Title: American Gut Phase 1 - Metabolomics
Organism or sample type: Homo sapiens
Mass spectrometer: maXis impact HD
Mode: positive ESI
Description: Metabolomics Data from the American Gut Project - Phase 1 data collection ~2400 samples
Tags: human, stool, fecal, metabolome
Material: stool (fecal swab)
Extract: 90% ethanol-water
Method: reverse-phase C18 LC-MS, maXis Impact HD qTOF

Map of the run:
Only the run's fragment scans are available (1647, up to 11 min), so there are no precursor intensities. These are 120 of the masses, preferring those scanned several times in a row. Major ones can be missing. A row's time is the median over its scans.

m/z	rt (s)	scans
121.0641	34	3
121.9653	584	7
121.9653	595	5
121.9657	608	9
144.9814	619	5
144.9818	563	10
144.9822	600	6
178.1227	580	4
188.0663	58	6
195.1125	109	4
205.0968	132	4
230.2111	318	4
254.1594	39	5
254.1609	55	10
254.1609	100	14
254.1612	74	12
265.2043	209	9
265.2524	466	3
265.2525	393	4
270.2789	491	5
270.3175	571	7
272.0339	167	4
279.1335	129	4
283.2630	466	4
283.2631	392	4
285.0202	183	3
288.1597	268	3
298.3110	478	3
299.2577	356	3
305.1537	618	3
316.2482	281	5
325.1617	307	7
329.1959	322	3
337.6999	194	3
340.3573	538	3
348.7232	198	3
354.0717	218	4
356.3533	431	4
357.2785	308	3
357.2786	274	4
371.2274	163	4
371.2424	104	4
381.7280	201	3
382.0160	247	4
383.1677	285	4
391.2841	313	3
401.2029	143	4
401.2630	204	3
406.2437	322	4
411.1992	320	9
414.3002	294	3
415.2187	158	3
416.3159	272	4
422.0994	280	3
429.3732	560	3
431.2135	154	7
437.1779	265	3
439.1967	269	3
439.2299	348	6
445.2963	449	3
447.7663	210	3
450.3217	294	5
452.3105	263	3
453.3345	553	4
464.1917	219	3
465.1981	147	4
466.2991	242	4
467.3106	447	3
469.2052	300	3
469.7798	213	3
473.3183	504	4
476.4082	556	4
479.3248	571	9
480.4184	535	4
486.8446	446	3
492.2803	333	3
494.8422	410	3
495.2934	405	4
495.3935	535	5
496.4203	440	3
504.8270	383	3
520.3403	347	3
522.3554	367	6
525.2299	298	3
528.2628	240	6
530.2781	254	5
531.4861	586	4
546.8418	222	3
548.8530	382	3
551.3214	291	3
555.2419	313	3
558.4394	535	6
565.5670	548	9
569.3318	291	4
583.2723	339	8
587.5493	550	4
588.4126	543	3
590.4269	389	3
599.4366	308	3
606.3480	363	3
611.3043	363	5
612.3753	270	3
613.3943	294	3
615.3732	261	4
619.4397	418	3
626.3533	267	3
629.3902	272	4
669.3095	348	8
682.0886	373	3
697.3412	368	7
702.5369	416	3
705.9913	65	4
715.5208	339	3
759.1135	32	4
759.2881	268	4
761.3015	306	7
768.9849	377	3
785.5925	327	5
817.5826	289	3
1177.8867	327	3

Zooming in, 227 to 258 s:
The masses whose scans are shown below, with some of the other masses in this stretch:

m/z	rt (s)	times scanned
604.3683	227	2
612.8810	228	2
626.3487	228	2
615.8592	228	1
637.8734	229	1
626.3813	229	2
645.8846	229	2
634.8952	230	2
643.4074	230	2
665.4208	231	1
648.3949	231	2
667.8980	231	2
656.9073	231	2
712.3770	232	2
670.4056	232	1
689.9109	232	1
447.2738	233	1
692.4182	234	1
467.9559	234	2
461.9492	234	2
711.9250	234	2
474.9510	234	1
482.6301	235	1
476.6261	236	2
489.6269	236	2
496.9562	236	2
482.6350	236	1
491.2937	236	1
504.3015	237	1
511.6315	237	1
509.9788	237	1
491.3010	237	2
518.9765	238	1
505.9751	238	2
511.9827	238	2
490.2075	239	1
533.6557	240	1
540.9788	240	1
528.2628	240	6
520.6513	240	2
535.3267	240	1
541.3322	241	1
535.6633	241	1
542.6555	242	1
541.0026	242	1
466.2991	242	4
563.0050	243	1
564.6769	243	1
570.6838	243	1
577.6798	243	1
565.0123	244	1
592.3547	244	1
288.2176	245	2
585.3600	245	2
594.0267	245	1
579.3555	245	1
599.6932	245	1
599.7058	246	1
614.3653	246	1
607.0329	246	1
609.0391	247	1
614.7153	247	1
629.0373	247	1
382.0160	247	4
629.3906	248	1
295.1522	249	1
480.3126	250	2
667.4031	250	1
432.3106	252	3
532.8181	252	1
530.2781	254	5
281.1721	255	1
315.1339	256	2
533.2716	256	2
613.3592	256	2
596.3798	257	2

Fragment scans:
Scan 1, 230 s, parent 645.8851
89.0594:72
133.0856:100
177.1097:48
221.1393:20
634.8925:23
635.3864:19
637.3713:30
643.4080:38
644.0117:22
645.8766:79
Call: By mass alone: 133.0856 C6H13O3+, 89.0594 C4H9O2+. Commonly read as 133.0856 (polyethylene glycol unit), 89.0594 (polyethylene glycol unit), though other structures fit.

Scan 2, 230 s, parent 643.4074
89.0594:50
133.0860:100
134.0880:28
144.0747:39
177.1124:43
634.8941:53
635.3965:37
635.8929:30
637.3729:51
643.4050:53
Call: Tentative composition C34H59O11+. A better scan would help confirm this. Some main peaks are unassigned, so the spectrum may be mixed.

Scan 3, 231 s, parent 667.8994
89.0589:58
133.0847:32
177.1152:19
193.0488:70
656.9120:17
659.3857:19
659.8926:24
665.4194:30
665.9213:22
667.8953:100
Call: By mass alone: 89.0589 C4H9O2+. Commonly read as 89.0589 (polyethylene glycol unit), though other structures fit.

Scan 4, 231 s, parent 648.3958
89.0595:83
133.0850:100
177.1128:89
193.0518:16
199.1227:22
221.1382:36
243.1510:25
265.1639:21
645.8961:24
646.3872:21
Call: Tentative composition C32H58NO12+. A better scan would help confirm this.
Peak formulas, by exact mass:
  89.0595 = C4H9O2+
  133.0850 = C6H13O3+
  193.0518 = C13H7NO+•
  221.1382 = C10H21O5+
  265.1639 = C12H25O6+

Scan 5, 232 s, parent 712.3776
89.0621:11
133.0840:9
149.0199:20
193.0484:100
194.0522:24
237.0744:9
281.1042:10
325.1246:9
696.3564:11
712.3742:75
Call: Likely formula C32H54O16 ([M+NH4]+, ion C32H58NO16+). A better scan would help confirm this.
Peak formulas, by exact mass:
  193.0484 = C10H9O4+
  237.0744 = C12H13O5+
  696.3564 = C32H56O16+•
  712.3742 = C32H58NO16+ (precursor)

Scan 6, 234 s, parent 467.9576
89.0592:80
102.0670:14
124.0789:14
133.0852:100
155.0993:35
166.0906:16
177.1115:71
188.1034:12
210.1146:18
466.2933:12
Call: By mass alone: 133.0852 C6H13O3+, 89.0592 C4H9O2+. Commonly read as 133.0852 (polyethylene glycol unit), 89.0592 (polyethylene glycol unit), though other structures fit.

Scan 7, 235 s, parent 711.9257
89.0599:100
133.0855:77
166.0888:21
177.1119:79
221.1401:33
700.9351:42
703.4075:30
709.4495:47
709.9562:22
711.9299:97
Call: By mass alone: 133.0855 C6H13O3+, 89.0599 C4H9O2+. Commonly read as 133.0855 (polyethylene glycol unit), 89.0599 (polyethylene glycol unit), though other structures fit.

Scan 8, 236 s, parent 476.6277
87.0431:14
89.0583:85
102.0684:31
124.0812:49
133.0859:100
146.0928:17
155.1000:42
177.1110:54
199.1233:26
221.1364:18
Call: By mass alone: 133.0859 C6H13O3+, 87.0431 C4H7O2+. Commonly read as 133.0859 (polyethylene glycol unit), though other structures fit.

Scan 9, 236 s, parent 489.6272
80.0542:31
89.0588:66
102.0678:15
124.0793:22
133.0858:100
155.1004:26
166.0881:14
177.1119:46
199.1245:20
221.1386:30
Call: By mass alone: 133.0858 C6H13O3+, 89.0588 C4H9O2+. Commonly read as 133.0858 (polyethylene glycol unit), 89.0588 (polyethylene glycol unit), though other structures fit.

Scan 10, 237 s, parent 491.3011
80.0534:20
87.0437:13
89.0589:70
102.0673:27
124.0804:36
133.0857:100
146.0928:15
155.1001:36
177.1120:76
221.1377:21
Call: By mass alone: 133.0857 C6H13O3+, 89.0589 C4H9O2+, 87.0437 C4H7O2+. Commonly read as 133.0857 (polyethylene glycol unit), 89.0589 (polyethylene glycol unit), though other structures fit.

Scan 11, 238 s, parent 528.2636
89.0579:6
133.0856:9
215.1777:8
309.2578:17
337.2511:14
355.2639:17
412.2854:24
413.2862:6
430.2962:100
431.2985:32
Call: Likely formula C26H41NO8S ([M+H]+, ion C26H42NO8S+).

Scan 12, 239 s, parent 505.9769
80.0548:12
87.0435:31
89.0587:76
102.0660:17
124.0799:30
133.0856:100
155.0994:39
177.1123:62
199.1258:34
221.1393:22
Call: By mass alone: 133.0856 C6H13O3+, 102.0660 C3H8N3O+, 89.0587 C4H9O2+, 87.0435 C4H7O2+. Commonly read as 133.0856 (polyethylene glycol unit), 89.0587 (polyethylene glycol unit), though other structures fit. Ranked ion formulas (unconfirmed): C10H14N5O13P2S+ 0.34.

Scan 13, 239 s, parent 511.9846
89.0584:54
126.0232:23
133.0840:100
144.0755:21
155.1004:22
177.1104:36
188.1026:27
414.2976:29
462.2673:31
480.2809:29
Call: By mass alone: 144.0755 C5H10N3O2+.

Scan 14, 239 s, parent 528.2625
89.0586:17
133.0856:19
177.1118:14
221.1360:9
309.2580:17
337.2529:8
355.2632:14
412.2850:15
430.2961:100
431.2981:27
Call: Likely formula C26H41NO8S ([M+H]+, ion C26H42NO8S+).

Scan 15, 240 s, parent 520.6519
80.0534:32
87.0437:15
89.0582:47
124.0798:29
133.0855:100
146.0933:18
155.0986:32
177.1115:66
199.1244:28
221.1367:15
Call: By mass alone: 133.0855 C6H13O3+, 87.0437 C4H7O2+. Commonly read as 133.0855 (polyethylene glycol unit), though other structures fit.

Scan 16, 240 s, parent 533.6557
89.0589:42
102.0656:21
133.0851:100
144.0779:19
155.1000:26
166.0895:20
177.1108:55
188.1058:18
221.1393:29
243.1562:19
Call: By mass alone: 102.0656 C3H8N3O+, 89.0589 C4H9O2+. Commonly read as 89.0589 (polyethylene glycol unit), though other structures fit.

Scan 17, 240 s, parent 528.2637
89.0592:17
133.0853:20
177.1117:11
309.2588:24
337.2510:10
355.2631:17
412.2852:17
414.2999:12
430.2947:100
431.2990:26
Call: Likely formula C26H41NO8S ([M+H]+, ion C26H42NO8S+). Class: Steroids and steroid derivatives.
Peak formulas, by exact mass:
  89.0592 = C4H9O2+
  133.0853 = C6H13O3+
  177.1117 = C8H17O4+
  309.2588 = C20H37S+
  337.2510 = C24H33O+
  355.2631 = C24H35O2+
  412.2852 = C23H42NO3S+
  430.2947 = C26H40NO4+ loss of H2O4S

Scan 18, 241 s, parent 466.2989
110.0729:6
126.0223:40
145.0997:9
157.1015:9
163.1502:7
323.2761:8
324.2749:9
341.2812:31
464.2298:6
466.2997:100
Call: No confident match or formula.

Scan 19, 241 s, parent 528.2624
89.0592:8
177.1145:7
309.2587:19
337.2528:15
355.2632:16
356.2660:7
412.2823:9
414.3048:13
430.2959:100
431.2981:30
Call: Tentative composition C26H42NO8S+. A better scan would help confirm this.

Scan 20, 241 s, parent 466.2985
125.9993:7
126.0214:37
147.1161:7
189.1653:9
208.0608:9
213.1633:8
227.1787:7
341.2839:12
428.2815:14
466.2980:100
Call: Composition C26H44NO4S+; not identified further. Class: Steroids and steroid derivatives.
Peak formulas, by exact mass:
  126.0214 = C2H8NO3S+
  147.1161 = C11H15+
  213.1633 = C16H21+
  227.1787 = C17H23+
  341.2839 = C24H37O+
  428.2815 = C23H42NO4S+ loss of C3H2
  466.2980 = C26H44NO4S+ (precursor)
Structure candidates for C26H45NO5S [M+H-H2O]+, most likely first:
  Taurolithocholic acid, CC(CCC(=O)NCCS(=O)(=O)O)C1CCC2C3CCC4CC(O)CCC4(C)C3CCC12C (28%)
  CC(CCC(=O)NCCS(=O)(=O)O)C1CCC2C3C(O)CC4CCCCC4(C)C3CCC12C (7%)
  not listed (65%)

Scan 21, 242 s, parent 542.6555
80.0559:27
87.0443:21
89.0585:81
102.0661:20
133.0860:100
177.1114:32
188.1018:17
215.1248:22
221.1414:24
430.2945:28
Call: By mass alone: 133.0860 C6H13O3+, 87.0443 C4H7O2+. Commonly read as 133.0860 (polyethylene glycol unit), though other structures fit.

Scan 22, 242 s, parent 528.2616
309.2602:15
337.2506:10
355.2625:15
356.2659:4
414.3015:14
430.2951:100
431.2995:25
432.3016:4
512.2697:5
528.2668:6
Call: Likely formula C26H41NO8S ([M+H]+, ion C26H42NO8S+). Class: Steroids and steroid derivatives.
Peak formulas, by exact mass:
  309.2602 = C20H37S+
  337.2506 = C24H33O+
  355.2625 = C24H35O2+
  430.2951 = C26H40NO4+ loss of H2O4S
  528.2668 = C26H42NO8S+ (precursor)
Structure candidates for C26H41NO8S [M+H]+, most likely first:
  CC(CCC(=O)NCC(=O)O)C1CCC2C3CCC4CC(OS(=O)(=O)O)CCC4(C)C3CC(=O)C12C (in silico) (19%)
  not listed (81%)

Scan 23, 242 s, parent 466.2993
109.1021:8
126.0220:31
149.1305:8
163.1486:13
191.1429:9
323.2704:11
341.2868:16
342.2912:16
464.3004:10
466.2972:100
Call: [M+H-H2O]+ of C26H45NO5S; a weak lead is Taurolithocholic acid, CC(CCC(=O)NCCS(=O)(=O)O)C1CCC2C3CCC4CC(O)CCC4(C)C3CCC12C or something close to it.

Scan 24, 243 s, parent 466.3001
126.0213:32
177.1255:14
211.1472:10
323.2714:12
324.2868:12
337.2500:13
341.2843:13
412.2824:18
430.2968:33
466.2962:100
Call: Composition C26H44NO4S+; not identified further. A better scan would help confirm this.

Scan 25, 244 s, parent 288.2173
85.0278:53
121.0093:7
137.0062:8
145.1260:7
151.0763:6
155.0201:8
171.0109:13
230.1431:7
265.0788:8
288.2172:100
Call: Composition C15H30NO4+; not identified further.

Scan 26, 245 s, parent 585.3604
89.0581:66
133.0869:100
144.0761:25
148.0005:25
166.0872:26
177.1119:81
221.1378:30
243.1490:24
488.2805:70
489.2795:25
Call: By mass alone: 144.0761 C5H10N3O2+.

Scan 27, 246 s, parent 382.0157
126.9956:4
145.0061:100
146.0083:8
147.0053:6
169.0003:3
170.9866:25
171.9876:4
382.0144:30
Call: [M+H]+ of C14H11N3O6S2, probably 5'-Carboxy meloxicam, CN1C(C(=O)Nc2ncc(C(=O)O)s2)=C(O)c2ccccc2S1(=O)=O. Class: Benzothiazines.
Peak formulas, by exact mass:
  145.0061 = C4H5N2O2S+ from *Nc1ncc(C(=O)O)s1
  382.0144 = C14H12N3O6S2+ (precursor)
Structure candidates for C14H11N3O6S2 [M+H]+, most likely first:
  5'-Carboxy meloxicam, CN1C(C(=O)Nc2ncc(C(=O)O)s2)=C(O)c2ccccc2S1(=O)=O (78%)
  not listed (22%)

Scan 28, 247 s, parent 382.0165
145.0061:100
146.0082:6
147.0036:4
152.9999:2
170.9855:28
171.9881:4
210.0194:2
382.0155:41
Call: [M+H]+ of C14H11N3O6S2, probably 5'-Carboxy meloxicam, CN1C(C(=O)Nc2ncc(C(=O)O)s2)=C(O)c2ccccc2S1(=O)=O. Class: Benzothiazines.
Peak formulas, by exact mass:
  145.0061 = C4H5N2O2S+ from *Nc1ncc(C(=O)O)s1
  170.9855 = C5H3N2O3S+ from *C(=O)Nc1ncc(C(=O)O)s1
  382.0155 = C14H12N3O6S2+ (precursor)
Structure candidates for C14H11N3O6S2 [M+H]+, most likely first:
  5'-Carboxy meloxicam, CN1C(C(=O)Nc2ncc(C(=O)O)s2)=C(O)c2ccccc2S1(=O)=O (79%)
  not listed (21%)

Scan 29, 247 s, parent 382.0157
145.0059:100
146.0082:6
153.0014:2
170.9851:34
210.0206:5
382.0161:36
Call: [M+H]+ of C14H11N3O6S2, probably 5'-Carboxy meloxicam, CN1C(C(=O)Nc2ncc(C(=O)O)s2)=C(O)c2ccccc2S1(=O)=O. Class: Benzothiazines.
Peak formulas, by exact mass:
  145.0059 = C4H5N2O2S+ from *Nc1ncc(C(=O)O)s1
  170.9851 = C5H3N2O3S+ from *C(=O)Nc1ncc(C(=O)O)s1
  210.0206 = C9H8NO3S+ from *C1=C(O)c2ccccc2S(=O)(=O)N1C
  382.0161 = C14H12N3O6S2+ (precursor)
Structure candidates for C14H11N3O6S2 [M+H]+, most likely first:
  5'-Carboxy meloxicam, CN1C(C(=O)Nc2ncc(C(=O)O)s2)=C(O)c2ccccc2S1(=O)=O (79%)
  not listed (21%)

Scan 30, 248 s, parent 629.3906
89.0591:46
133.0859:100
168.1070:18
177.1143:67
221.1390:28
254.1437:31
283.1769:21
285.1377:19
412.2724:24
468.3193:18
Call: By mass alone: 133.0859 C6H13O3+, 89.0591 C4H9O2+. Commonly read as 133.0859 (polyethylene glycol unit), 89.0591 (polyethylene glycol unit), though other structures fit.

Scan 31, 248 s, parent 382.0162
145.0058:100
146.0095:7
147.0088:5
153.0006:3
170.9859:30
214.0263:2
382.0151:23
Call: [M+H]+ of C14H11N3O6S2, probably 5'-Carboxy meloxicam, CN1C(C(=O)Nc2ncc(C(=O)O)s2)=C(O)c2ccccc2S1(=O)=O. Class: Benzothiazines.
Peak formulas, by exact mass:
  145.0058 = C4H5N2O2S+ from *Nc1ncc(C(=O)O)s1
  170.9859 = C5H3N2O3S+ from *C(=O)Nc1ncc(C(=O)O)s1
  382.0151 = C14H12N3O6S2+ (precursor)
Structure candidates for C14H11N3O6S2 [M+H]+, most likely first:
  5'-Carboxy meloxicam, CN1C(C(=O)Nc2ncc(C(=O)O)s2)=C(O)c2ccccc2S1(=O)=O (78%)
  not listed (22%)

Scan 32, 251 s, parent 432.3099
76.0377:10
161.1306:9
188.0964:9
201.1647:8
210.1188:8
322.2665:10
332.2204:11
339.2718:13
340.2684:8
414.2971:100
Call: Composition C26H42NO4+; not identified further.
Peak formulas, by exact mass:
  332.2204 = C20H30NO3+
  414.2971 = C26H40NO3+ loss of H2O

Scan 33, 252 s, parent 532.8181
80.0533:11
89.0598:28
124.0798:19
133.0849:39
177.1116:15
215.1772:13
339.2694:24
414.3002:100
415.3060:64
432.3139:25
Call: By mass alone: 89.0598 C4H9O2+. Commonly read as 89.0598 (polyethylene glycol unit), though other structures fit.

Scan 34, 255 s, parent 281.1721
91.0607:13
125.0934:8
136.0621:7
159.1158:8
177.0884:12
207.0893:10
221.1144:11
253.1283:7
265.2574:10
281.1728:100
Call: Tentative composition C14H26NaO4+. Another ion of the same compound would help confirm this.

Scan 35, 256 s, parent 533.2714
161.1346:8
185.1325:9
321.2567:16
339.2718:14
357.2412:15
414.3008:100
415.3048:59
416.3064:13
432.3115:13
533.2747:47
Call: Tentative composition C27H42NaO9+. The call may need more than this one scan.

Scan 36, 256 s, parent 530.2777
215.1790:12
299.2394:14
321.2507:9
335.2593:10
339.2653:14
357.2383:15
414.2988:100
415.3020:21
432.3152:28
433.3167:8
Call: Composition C26H44NO8S+; not identified further.

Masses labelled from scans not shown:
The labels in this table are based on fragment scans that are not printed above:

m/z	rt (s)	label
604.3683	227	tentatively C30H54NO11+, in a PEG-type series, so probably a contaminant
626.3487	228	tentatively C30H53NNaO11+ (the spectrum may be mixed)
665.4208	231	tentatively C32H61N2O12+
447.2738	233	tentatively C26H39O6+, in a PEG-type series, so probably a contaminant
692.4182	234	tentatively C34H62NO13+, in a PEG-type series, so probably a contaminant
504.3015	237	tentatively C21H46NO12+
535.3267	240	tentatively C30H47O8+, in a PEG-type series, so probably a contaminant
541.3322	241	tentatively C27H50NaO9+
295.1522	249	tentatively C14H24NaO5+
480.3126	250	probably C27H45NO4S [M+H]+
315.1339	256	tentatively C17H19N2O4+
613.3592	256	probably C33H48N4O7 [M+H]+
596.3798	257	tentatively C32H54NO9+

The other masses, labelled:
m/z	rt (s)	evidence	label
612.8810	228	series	probably an ethoxylated polymer, one of a series with steps of C2H4O
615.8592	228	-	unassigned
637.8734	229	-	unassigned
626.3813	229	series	probably an ethoxylated polymer, one of a series with steps of C2H4O
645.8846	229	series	probably an ethoxylated polymer, one of a series with steps of C2H4O
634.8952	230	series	probably an ethoxylated polymer, one of a series with steps of C2H4O
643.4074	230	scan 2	tentatively C34H59O11+ (the spectrum may be mixed)
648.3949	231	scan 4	tentatively C32H58NO12+, in a PEG-type series, so probably a contaminant
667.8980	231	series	probably an ethoxylated polymer, one of a series with steps of C2H4O
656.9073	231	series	probably an ethoxylated polymer, one of a series with steps of C2H4O
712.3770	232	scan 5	probably C32H54O16 [M+NH4]+
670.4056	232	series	probably an ethoxylated polymer, one of a series with steps of C2H4O
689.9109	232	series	probably an ethoxylated polymer, one of a series with steps of C2H4O
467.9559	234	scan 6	unassigned
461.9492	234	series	probably an ethoxylated polymer, one of a series with steps of C2H4O
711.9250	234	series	probably an ethoxylated polymer, one of a series with steps of C2H4O
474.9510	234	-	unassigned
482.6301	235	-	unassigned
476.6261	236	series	probably an ethoxylated polymer, one of a series with steps of C2H4O
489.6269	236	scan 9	unassigned
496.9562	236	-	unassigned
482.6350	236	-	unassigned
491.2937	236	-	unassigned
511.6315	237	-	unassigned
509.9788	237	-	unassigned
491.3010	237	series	probably an ethoxylated polymer, one of a series with steps of C2H4O
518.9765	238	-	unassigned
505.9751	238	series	probably an ethoxylated polymer, one of a series with steps of C2H4O
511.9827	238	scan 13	unassigned
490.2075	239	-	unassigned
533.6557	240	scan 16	unassigned
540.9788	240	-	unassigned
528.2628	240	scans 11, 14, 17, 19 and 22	probably C26H41NO8S [M+H]+
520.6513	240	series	probably an ethoxylated polymer, one of a series with steps of C2H4O
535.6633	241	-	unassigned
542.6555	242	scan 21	unassigned
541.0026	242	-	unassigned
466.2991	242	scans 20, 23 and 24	tentatively Taurolithocholic acid or an isomer, C26H45NO5S [M+H-H2O]+
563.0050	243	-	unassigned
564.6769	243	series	probably an ethoxylated polymer, one of a series with steps of C2H4O
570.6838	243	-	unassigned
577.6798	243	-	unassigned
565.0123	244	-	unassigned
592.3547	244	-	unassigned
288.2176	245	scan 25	probably C15H30NO4+
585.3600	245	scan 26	unassigned
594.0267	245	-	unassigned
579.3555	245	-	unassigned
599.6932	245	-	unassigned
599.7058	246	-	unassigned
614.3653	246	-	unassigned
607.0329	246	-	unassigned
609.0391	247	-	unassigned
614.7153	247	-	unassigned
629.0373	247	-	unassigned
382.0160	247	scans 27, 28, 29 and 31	likely 5'-Carboxy meloxicam, C14H11N3O6S2 [M+H]+
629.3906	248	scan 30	unassigned
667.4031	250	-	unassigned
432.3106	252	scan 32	C26H42NO4+
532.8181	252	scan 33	unassigned
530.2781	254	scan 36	probably C26H44NO8S+
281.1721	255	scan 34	tentatively C14H26NaO4+
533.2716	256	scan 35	tentatively C27H42NaO9+